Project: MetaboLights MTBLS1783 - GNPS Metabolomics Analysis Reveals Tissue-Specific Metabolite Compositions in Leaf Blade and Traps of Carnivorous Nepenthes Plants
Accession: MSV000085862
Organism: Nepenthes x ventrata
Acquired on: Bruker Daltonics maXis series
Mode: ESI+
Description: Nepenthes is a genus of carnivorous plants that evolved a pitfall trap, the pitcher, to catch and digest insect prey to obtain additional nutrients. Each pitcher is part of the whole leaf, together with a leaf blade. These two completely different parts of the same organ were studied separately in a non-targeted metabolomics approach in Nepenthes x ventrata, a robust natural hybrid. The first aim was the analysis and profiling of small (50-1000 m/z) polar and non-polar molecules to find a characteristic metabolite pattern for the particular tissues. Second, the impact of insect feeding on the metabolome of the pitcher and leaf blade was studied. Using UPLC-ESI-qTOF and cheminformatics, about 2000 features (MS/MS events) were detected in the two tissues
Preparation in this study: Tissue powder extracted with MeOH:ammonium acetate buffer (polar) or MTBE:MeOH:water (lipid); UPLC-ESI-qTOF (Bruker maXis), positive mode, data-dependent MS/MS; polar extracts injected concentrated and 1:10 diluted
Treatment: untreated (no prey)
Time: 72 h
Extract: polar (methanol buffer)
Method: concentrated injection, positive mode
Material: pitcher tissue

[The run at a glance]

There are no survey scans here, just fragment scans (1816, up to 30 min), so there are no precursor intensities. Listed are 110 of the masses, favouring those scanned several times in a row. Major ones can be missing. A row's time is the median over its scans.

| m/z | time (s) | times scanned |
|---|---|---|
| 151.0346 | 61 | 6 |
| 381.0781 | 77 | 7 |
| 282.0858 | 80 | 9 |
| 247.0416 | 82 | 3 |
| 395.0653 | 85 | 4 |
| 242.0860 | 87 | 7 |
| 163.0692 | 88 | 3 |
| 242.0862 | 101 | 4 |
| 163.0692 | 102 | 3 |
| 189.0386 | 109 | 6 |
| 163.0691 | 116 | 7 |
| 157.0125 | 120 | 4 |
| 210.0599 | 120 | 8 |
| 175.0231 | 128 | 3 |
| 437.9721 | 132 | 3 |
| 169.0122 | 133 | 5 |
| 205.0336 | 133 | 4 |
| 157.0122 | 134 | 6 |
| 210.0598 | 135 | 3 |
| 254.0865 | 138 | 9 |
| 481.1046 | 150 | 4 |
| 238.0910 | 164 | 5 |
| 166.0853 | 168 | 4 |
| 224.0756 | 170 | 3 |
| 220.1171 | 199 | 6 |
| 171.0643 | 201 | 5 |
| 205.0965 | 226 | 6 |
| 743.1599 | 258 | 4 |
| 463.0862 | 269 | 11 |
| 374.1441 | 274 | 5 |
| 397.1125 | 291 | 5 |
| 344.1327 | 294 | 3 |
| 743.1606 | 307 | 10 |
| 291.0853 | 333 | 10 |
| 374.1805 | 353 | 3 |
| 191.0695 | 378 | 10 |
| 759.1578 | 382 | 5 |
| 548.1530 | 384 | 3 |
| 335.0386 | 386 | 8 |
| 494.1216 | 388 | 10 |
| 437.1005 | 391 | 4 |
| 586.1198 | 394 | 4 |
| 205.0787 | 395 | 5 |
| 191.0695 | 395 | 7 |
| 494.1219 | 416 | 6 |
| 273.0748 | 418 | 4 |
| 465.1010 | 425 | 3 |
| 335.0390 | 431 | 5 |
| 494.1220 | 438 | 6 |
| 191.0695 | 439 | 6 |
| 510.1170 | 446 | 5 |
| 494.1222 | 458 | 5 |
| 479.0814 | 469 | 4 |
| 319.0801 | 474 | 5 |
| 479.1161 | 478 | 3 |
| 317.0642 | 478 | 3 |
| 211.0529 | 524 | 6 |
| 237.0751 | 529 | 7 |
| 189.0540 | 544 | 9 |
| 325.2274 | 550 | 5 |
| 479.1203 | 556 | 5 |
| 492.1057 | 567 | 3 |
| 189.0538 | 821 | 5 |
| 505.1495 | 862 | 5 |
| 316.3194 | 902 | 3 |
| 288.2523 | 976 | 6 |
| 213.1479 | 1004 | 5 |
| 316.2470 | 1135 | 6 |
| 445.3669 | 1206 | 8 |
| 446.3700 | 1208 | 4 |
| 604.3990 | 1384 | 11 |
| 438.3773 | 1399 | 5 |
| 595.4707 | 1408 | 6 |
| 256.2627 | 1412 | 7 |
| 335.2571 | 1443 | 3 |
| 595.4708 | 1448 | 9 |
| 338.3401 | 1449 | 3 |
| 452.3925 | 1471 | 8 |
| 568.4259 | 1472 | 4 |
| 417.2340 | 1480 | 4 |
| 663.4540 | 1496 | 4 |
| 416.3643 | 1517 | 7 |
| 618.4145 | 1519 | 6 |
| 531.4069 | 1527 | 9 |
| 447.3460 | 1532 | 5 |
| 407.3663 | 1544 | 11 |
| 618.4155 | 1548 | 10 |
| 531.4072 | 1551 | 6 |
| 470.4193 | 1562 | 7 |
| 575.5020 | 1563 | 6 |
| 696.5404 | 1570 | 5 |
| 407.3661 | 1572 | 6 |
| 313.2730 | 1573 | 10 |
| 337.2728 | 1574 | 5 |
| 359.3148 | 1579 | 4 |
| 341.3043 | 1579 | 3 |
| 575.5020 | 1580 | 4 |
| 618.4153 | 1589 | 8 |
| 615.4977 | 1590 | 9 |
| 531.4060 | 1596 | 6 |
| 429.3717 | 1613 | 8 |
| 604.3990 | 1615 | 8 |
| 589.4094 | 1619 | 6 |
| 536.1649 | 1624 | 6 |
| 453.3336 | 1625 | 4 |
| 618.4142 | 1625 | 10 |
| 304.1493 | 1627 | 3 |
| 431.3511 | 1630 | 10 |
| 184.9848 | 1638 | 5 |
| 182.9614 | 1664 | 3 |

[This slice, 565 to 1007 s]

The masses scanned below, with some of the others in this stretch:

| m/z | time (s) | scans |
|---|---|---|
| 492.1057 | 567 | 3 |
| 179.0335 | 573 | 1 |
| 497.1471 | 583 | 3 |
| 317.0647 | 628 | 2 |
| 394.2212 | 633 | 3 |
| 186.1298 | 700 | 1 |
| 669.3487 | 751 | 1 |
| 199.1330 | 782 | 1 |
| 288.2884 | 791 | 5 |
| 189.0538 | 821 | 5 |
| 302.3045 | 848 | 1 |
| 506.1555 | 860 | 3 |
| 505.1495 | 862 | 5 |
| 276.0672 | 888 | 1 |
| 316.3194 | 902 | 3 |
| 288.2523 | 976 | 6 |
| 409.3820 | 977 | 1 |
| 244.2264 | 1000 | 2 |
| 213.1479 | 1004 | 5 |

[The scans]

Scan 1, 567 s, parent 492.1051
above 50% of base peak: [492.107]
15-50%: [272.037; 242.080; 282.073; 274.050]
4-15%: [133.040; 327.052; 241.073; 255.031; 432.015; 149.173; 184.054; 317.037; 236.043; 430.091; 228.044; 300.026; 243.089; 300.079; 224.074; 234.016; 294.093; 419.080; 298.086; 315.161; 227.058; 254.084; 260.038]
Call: Candidate ion formulas, none certain: C21H22N3O9S+, score 0.15. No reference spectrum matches.

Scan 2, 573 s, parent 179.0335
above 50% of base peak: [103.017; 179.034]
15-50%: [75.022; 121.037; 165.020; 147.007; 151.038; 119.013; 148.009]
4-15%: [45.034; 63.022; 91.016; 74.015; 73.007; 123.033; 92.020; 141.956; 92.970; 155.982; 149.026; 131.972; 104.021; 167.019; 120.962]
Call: Tentative composition C9H7O4+. Estimated probability 0.88.
Peak assignments: 179.034: C9H7O4+ precursor; 63.022: C5H3+ (loss of C4H4O4)

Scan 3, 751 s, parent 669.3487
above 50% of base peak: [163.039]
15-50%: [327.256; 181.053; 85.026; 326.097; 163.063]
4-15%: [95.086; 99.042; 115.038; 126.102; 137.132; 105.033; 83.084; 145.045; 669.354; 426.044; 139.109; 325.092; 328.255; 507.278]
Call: Small ions: 137.132 C10H17+, 126.102 C6H12N3+, 115.038 C5H7O3+, 95.086 C7H11+. Formula: undetermined. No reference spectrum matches.

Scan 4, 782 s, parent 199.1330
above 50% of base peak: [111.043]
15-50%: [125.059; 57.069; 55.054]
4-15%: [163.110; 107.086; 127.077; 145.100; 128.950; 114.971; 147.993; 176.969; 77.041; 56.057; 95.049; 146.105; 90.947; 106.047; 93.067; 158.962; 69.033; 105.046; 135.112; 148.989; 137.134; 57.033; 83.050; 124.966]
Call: C11H19O3+; most likely C11H18O3 as [M+H]+. No structure assigned. A better scan would help confirm this. Estimated probability 0.90.
Peak assignments: 145.100: C11H13+ (loss of 3 H2O); 125.059: C7H9O2+ (loss of C4H10O); 111.043: C6H7O2+ (loss of C5H12O); 107.086: C8H11+ (loss of C3H8O3); 95.049: C6H7O+ (loss of C5H12O2); 69.033: C4H5O+ (loss of C7H14O2); 57.069: C4H9+ (loss of C7H10O3); 57.033: C3H5O+ (loss of C8H14O2); 55.054: C4H7+ (loss of C7H12O3)

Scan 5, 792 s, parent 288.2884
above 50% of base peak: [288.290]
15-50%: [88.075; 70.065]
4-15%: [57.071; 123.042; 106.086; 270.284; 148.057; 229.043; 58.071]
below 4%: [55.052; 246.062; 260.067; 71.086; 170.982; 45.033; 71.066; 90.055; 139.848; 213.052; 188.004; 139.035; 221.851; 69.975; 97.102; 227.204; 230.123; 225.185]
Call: C17H38NO2+; most likely C17H37NO2 as [M+H]+. No structure assigned. Estimated probability 0.80.
Possible structures for C17H34O2 [M+NH4]+ (probability): Methyl hexadecanoate, CCCCCCCCCCCCCCCC(=O)OC 0.08; FA 17:0, CCCCCCCCCCCCCCCCC(=O)O 0.08; something else 0.84
Peak assignments: 288.290: C17H38NO2+ precursor; 106.086: C4H12NO2+ (loss of C13H26); 97.102: C7H13+; 90.055: C3H8NO2+ (loss of C14H30); 88.075: C4H10NO+; 71.086: C5H11+; 70.065: C4H8N+; 57.071: C4H9+; 45.033: C2H5O+

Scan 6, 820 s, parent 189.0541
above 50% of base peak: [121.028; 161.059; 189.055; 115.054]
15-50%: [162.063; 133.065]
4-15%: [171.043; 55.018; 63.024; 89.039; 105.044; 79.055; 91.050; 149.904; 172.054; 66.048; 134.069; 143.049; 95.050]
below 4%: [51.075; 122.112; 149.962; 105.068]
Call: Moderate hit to Plumbagin, c1cc(O)c2c(c1)C(=O)C(C)=CC2=O; C11H8O3 as [M+H]+. The formula is firmer than the structure.
Peak assignments: 189.055: C11H9O3+ precursor; 161.059: C10H9O2+ (loss of CO); 143.049: C10H7O+ (loss of CH2O2); 133.065: C9H9O+ (loss of C2O2); 121.028: C7H5O2+ (loss of C4H4O); 115.054: C9H7+ (loss of C2H2O3)

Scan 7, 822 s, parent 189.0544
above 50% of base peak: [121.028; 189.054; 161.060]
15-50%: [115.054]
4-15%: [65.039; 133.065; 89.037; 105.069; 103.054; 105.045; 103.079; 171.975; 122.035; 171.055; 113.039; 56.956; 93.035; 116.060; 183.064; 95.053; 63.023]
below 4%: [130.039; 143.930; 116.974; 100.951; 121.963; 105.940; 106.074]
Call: Likely Plumbagin, CC1=CC(=O)c2c(O)cccc2C1=O or a close isomer (C11H8O3, [M+H]+). Estimated probability 0.74.
Possible structures for C11H8O3 [M+H]+ (probability): Plumbagin, CC1=CC(=O)c2c(O)cccc2C1=O 0.38; Isoplumbagin, CC1=CC(=O)c2cccc(O)c2C1=O 0.07; something else 0.55
Peak assignments: 189.054: C11H9O3+ precursor; 161.060: C10H9O2+ (loss of CO); 133.065: C9H9O+ (loss of C2O2); 121.028: C7H5O2+ (loss of C4H4O); 115.054: C9H7+ (loss of C2H2O3); 113.039: C9H5+ (loss of C2H4O3); 103.054: C8H7+ (loss of C3H2O3); 65.039: C5H5+ (loss of C6H4O3); 63.023: C5H3+ (loss of C6H6O3)

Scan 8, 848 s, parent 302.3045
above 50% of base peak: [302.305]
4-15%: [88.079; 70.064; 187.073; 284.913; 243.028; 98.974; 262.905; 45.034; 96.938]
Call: Ion formula C18H40NO2+; adduct and structure open.

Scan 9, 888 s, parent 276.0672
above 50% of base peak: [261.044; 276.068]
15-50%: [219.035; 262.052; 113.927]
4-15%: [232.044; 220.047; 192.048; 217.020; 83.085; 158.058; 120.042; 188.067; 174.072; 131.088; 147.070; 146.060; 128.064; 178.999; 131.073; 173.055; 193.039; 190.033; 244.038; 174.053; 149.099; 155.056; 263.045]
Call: Tentative composition C14H14NO3S+. Estimated probability 0.55.
Peak assignments: 276.068: C14H14NO3S+ precursor; 262.052: C13H12NO3S+ (loss of CH2); 261.044: C13H11NO3S+•; 219.035: C11H9NO2S+•; 192.048: C10H10NOS+ (loss of C4H4O2); 146.060: C9H8NO+ (loss of C5H6O2S)

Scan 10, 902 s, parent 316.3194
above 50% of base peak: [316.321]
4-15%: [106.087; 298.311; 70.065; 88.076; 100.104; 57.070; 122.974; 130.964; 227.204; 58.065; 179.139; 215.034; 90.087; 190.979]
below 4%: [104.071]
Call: C19H42NO2+; most likely C19H41NO2 as [M+H]+. No structure assigned. Estimated probability 0.90.
Possible structures (probability): 2-[2-hydroxyethyl(pentadecyl)amino]ethanol, CCCCCCCCCCCCCCCN(CCO)CCO as [M+H]+ 0.43; FA 19:0, CCCCCCCCCCCCCCCCCCC(=O)O as [M+NH4]+ 0.13; Methyl stearate, CCCCCCCCCCCCCCCCCC(=O)OC as [M+NH4]+ 0.11; something else 0.33
Peak assignments: 316.321: C19H42NO2+ precursor; 298.311: C19H40NO+ (loss of H2O); 106.087: C4H12NO2+; 104.071: C4H10NO2+; 88.076: C4H10NO+; 70.065: C4H8N+; 58.065: C3H8N+; 57.070: C4H9+

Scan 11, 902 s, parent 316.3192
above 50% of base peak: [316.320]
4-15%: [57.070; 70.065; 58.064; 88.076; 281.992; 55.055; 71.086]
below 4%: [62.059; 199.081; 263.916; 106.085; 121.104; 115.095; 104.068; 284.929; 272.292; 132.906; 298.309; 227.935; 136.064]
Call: C19H42NO2+; most likely C19H41NO2 as [M+H]+. No structure assigned. Estimated probability 0.84.
Possible structures (probability): 2-[2-hydroxyethyl(pentadecyl)amino]ethanol, CCCCCCCCCCCCCCCN(CCO)CCO as [M+H]+ 0.34; Methyl stearate, CCCCCCCCCCCCCCCCCC(=O)OC as [M+NH4]+ 0.10; FA 19:0, CCCCCCCCCCCCCCCCCCC(=O)O as [M+NH4]+ 0.08; something else 0.48
Peak assignments: 316.320: C19H42NO2+ precursor; 298.309: C19H40NO+ (loss of H2O); 88.076: C4H10NO+; 71.086: C5H11+; 70.065: C4H8N+; 58.064: C3H8N+; 57.070: C4H9+; 55.055: C4H7+

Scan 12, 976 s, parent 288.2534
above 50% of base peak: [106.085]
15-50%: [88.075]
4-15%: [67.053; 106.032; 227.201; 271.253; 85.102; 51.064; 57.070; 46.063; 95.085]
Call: [M+H]+ of C16H33NO3: Lauryl diethanolamide, CCCCCCCCCCCC(=O)N(CCO)CCO, or an isomer much like it. Estimated probability 0.95. Class: Fatty Acyls.
Possible structures for C16H33NO3 [M+H]+ (probability): Lauryl diethanolamide, CCCCCCCCCCCC(=O)N(CCO)CCO 0.15; something else 0.85
Peak assignments: 227.201: C14H27O2+ (loss of C2H7NO); 106.085: C4H12NO2+ (loss of C12H22O); 95.085: C7H11+; 88.075: C4H10NO+; 85.102: C6H13+; 57.070: C4H9+

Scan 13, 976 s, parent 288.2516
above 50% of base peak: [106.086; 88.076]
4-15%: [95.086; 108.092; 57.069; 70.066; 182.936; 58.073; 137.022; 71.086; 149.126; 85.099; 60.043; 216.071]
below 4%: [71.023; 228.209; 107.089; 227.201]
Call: Lauryl diethanolamide, C16H33NO3, [M+H]+, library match (level 2). SMILES CCCCCCCCCCCC(=O)N(CCO)CCO Chain isomers are possible.
Peak assignments: 227.201: C14H27O2+ (loss of C2H7NO); 106.086: C4H12NO2+ (loss of C12H22O); 95.086: C7H11+; 88.076: C4H10NO+; 71.086: C5H11+; 57.069: C4H9+

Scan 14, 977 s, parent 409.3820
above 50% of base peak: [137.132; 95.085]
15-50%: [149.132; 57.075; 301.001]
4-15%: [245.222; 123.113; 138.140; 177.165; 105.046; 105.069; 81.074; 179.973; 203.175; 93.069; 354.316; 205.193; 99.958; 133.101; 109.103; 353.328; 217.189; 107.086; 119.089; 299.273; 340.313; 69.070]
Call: C30H49+; most likely C30H50O as [M+H-H2O]+. No structure assigned. A better scan would help confirm this. Estimated probability 0.77.
Peak assignments: 299.273: C22H35+ (loss of C8H14); 177.165: C13H21+; 149.132: C11H17+; 137.132: C10H17+; 133.101: C10H13+; 107.086: C8H11+; 105.069: C8H9+; 95.085: C7H11+; 93.069: C7H9+; 69.070: C5H9+

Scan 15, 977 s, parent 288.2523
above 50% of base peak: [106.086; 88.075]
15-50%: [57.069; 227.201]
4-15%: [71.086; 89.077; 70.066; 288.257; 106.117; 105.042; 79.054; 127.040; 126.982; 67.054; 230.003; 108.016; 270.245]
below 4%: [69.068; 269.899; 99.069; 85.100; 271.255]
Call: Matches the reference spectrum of Lauryl diethanolamide. Formula C16H33NO3, ion [M+H]+, structure CCCCCCCCCCCC(=O)N(CCO)CCO. The spectrum does not place double bonds or branches.
Peak assignments: 227.201: C14H27O2+ (loss of C2H7NO); 106.086: C4H12NO2+ (loss of C12H22O); 88.075: C4H10NO+; 71.086: C5H11+; 70.066: C4H8N+; 67.054: C5H7+; 57.069: C4H9+

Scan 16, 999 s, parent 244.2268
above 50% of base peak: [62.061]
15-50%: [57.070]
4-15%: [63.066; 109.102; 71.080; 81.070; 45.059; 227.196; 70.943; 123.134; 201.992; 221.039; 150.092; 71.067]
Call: Level 3: NAE 12:0 | C14H29NO2 | [M+H]+.
Peak assignments: 109.102: C8H13+; 81.070: C6H9+; 57.070: C4H9+ (loss of C10H21NO2)

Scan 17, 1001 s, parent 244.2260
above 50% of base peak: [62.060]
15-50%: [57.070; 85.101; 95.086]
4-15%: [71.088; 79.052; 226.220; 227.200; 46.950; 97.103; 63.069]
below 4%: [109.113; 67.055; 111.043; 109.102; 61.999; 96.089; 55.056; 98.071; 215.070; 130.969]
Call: Fragments are those of a N-acylethanolamine. Mass fits NAE 12:0, C14H29NO2, as [M+H]+.
Peak assignments: 227.200: C14H27O2+ (loss of NH3); 95.086: C7H11+; 85.101: C6H13+ (loss of C8H17NO2); 62.060: C2H8NO+ (loss of C12H22O); 57.070: C4H9+ (loss of C10H21NO2)

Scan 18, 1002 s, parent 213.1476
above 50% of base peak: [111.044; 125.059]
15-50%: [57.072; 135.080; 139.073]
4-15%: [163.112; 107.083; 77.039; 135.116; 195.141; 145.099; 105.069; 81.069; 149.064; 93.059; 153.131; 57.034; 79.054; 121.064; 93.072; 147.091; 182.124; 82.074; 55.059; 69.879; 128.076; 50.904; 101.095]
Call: Ion formula C12H21O3+; adduct and structure open. Estimated probability 0.99.
Possible structures for C12H20O3 [M+H]+ (probability): Dihydrojasmonic Acid, CCCCCC1C(=O)CCC1CC(=O)O 0.11; 6-methoxy-6-methyl-2-pentylpyran-3-one, CCCCCC1OC(C)(OC)C=CC1=O 0.08; something else 0.81
Peak assignments: 163.112: C11H15O+; 135.116: C10H15+ (loss of C2H6O3); 135.080: C9H11O+; 125.059: C7H9O2+ (loss of C5H12O); 111.044: C6H7O2+ (loss of C6H14O); 105.069: C8H9+; 101.095: C6H13O+ (loss of C6H8O2); 79.054: C6H7+ (loss of C6H14O3); 77.039: C6H5+; 57.034: C3H5O+ (loss of C9H16O2)

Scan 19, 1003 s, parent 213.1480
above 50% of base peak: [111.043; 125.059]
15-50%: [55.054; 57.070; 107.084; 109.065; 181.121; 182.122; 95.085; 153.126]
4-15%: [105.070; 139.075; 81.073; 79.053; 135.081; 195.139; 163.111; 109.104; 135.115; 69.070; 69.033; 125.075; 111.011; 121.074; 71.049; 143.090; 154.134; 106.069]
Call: Ion formula C12H21O3+; adduct and structure open. Estimated probability 1.00.
Peak assignments: 195.139: C12H19O2+ (loss of H2O); 181.121: C11H17O2+ (loss of CH4O); 139.075: C8H11O2+ (loss of C4H10O); 135.081: C9H11O+; 125.059: C7H9O2+ (loss of C5H12O); 111.043: C6H7O2+ (loss of C6H14O); 109.065: C7H9O+ (loss of C5H12O2); 105.070: C8H9+; 95.085: C7H11+ (loss of C5H10O3); 71.049: C4H7O+ (loss of C8H14O2); 69.070: C5H9+ (loss of C7H12O3); 69.033: C4H5O+ (loss of C8H16O2); 57.070: C4H9+ (loss of C8H12O3); 55.054: C4H7+ (loss of C8H14O3)

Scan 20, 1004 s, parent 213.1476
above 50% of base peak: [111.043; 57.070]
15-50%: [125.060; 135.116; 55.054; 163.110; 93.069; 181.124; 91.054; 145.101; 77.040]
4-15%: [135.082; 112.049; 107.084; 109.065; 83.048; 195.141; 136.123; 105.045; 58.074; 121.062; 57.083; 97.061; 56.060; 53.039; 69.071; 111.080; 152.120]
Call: C12H21O3+; most likely C12H20O3 as [M+H]+. No structure assigned. A better scan would help confirm this. Estimated probability 0.89.
Peak assignments: 145.101: C11H13+; 135.116: C10H15+ (loss of C2H6O3); 125.060: C7H9O2+ (loss of C5H12O); 111.080: C7H11O+ (loss of C5H10O2); 111.043: C6H7O2+ (loss of C6H14O); 109.065: C7H9O+ (loss of C5H12O2); 107.084: C8H11+ (loss of C4H10O3); 93.069: C7H9+ (loss of C5H12O3); 91.054: C7H7+; 83.048: C5H7O+ (loss of C7H14O2); 57.070: C4H9+ (loss of C8H12O3); 55.054: C4H7+ (loss of C8H14O3); 53.039: C4H5+ (loss of C8H16O3)

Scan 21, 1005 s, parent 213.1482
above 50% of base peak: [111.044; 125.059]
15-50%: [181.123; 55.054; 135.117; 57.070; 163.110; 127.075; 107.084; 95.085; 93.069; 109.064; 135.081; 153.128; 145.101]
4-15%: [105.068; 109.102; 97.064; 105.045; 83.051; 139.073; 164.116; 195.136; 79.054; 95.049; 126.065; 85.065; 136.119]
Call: C12H21O3+; most likely C12H20O3 as [M+H]+. No structure assigned. Estimated probability 0.94.
Peak assignments: 153.128: C10H17O+ (loss of C2H4O2); 145.101: C11H13+; 135.117: C10H15+ (loss of C2H6O3); 127.075: C7H11O2+ (loss of C5H10O); 111.044: C6H7O2+ (loss of C6H14O); 109.102: C8H13+ (loss of C4H8O3); 109.064: C7H9O+ (loss of C5H12O2); 97.064: C6H9O+ (loss of C6H12O2); 95.085: C7H11+ (loss of C5H10O3); 95.049: C6H7O+ (loss of C6H14O2); 85.065: C5H9O+ (loss of C7H12O2); 79.054: C6H7+ (loss of C6H14O3); 57.070: C4H9+ (loss of C8H12O3); 55.054: C4H7+ (loss of C8H14O3)

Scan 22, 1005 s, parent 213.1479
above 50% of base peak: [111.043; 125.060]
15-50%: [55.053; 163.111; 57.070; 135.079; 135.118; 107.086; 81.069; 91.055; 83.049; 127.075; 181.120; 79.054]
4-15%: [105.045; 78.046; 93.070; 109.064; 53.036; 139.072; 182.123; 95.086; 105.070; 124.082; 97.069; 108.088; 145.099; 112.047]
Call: Ion formula C12H21O3+; adduct and structure open. Estimated probability 1.00.
Peak assignments: 163.111: C11H15O+; 135.079: C9H11O+; 127.075: C7H11O2+ (loss of C5H10O); 125.060: C7H9O2+ (loss of C5H12O); 111.043: C6H7O2+ (loss of C6H14O); 109.064: C7H9O+ (loss of C5H12O2); 107.086: C8H11+ (loss of C4H10O3); 105.070: C8H9+; 95.086: C7H11+ (loss of C5H10O3); 93.070: C7H9+ (loss of C5H12O3); 91.055: C7H7+; 83.049: C5H7O+ (loss of C7H14O2); 81.069: C6H9+ (loss of C6H12O3); 79.054: C6H7+ (loss of C6H14O3); 78.046: C6H6+•; 57.070: C4H9+ (loss of C8H12O3); 55.053: C4H7+ (loss of C8H14O3)

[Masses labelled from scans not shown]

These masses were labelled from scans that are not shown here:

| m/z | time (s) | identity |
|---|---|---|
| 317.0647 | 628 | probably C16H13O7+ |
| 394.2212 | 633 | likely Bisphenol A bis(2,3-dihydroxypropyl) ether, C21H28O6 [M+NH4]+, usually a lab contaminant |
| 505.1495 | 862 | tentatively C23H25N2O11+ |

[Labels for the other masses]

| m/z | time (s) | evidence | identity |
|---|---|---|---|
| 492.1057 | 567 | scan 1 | no label |
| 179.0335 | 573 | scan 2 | tentatively C9H7O4+ |
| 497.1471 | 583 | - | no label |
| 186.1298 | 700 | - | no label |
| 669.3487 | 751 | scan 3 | no label |
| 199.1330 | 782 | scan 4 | probably C11H18O3 [M+H]+ |
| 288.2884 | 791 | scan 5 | probably C17H37NO2 [M+H]+ |
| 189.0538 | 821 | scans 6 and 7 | likely Plumbagin or an isomer, C11H8O3 [M+H]+ |
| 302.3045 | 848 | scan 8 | probably C18H40NO2+ |
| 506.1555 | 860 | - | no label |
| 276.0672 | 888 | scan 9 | tentatively C14H14NO3S+ |
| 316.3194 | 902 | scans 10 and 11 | probably C19H41NO2 [M+H]+ |
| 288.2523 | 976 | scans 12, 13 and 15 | Lauryl diethanolamide or an isomer, C16H33NO3 [M+H]+, usually a lab contaminant |
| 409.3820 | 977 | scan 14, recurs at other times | probably C30H50O [M+H-H2O]+ (perhaps background, or a peak's tail) |
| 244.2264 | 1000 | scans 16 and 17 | NAE 12:0, C14H29NO2 [M+H]+ |
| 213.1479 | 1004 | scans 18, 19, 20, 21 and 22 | probably C12H20O3 [M+H]+ |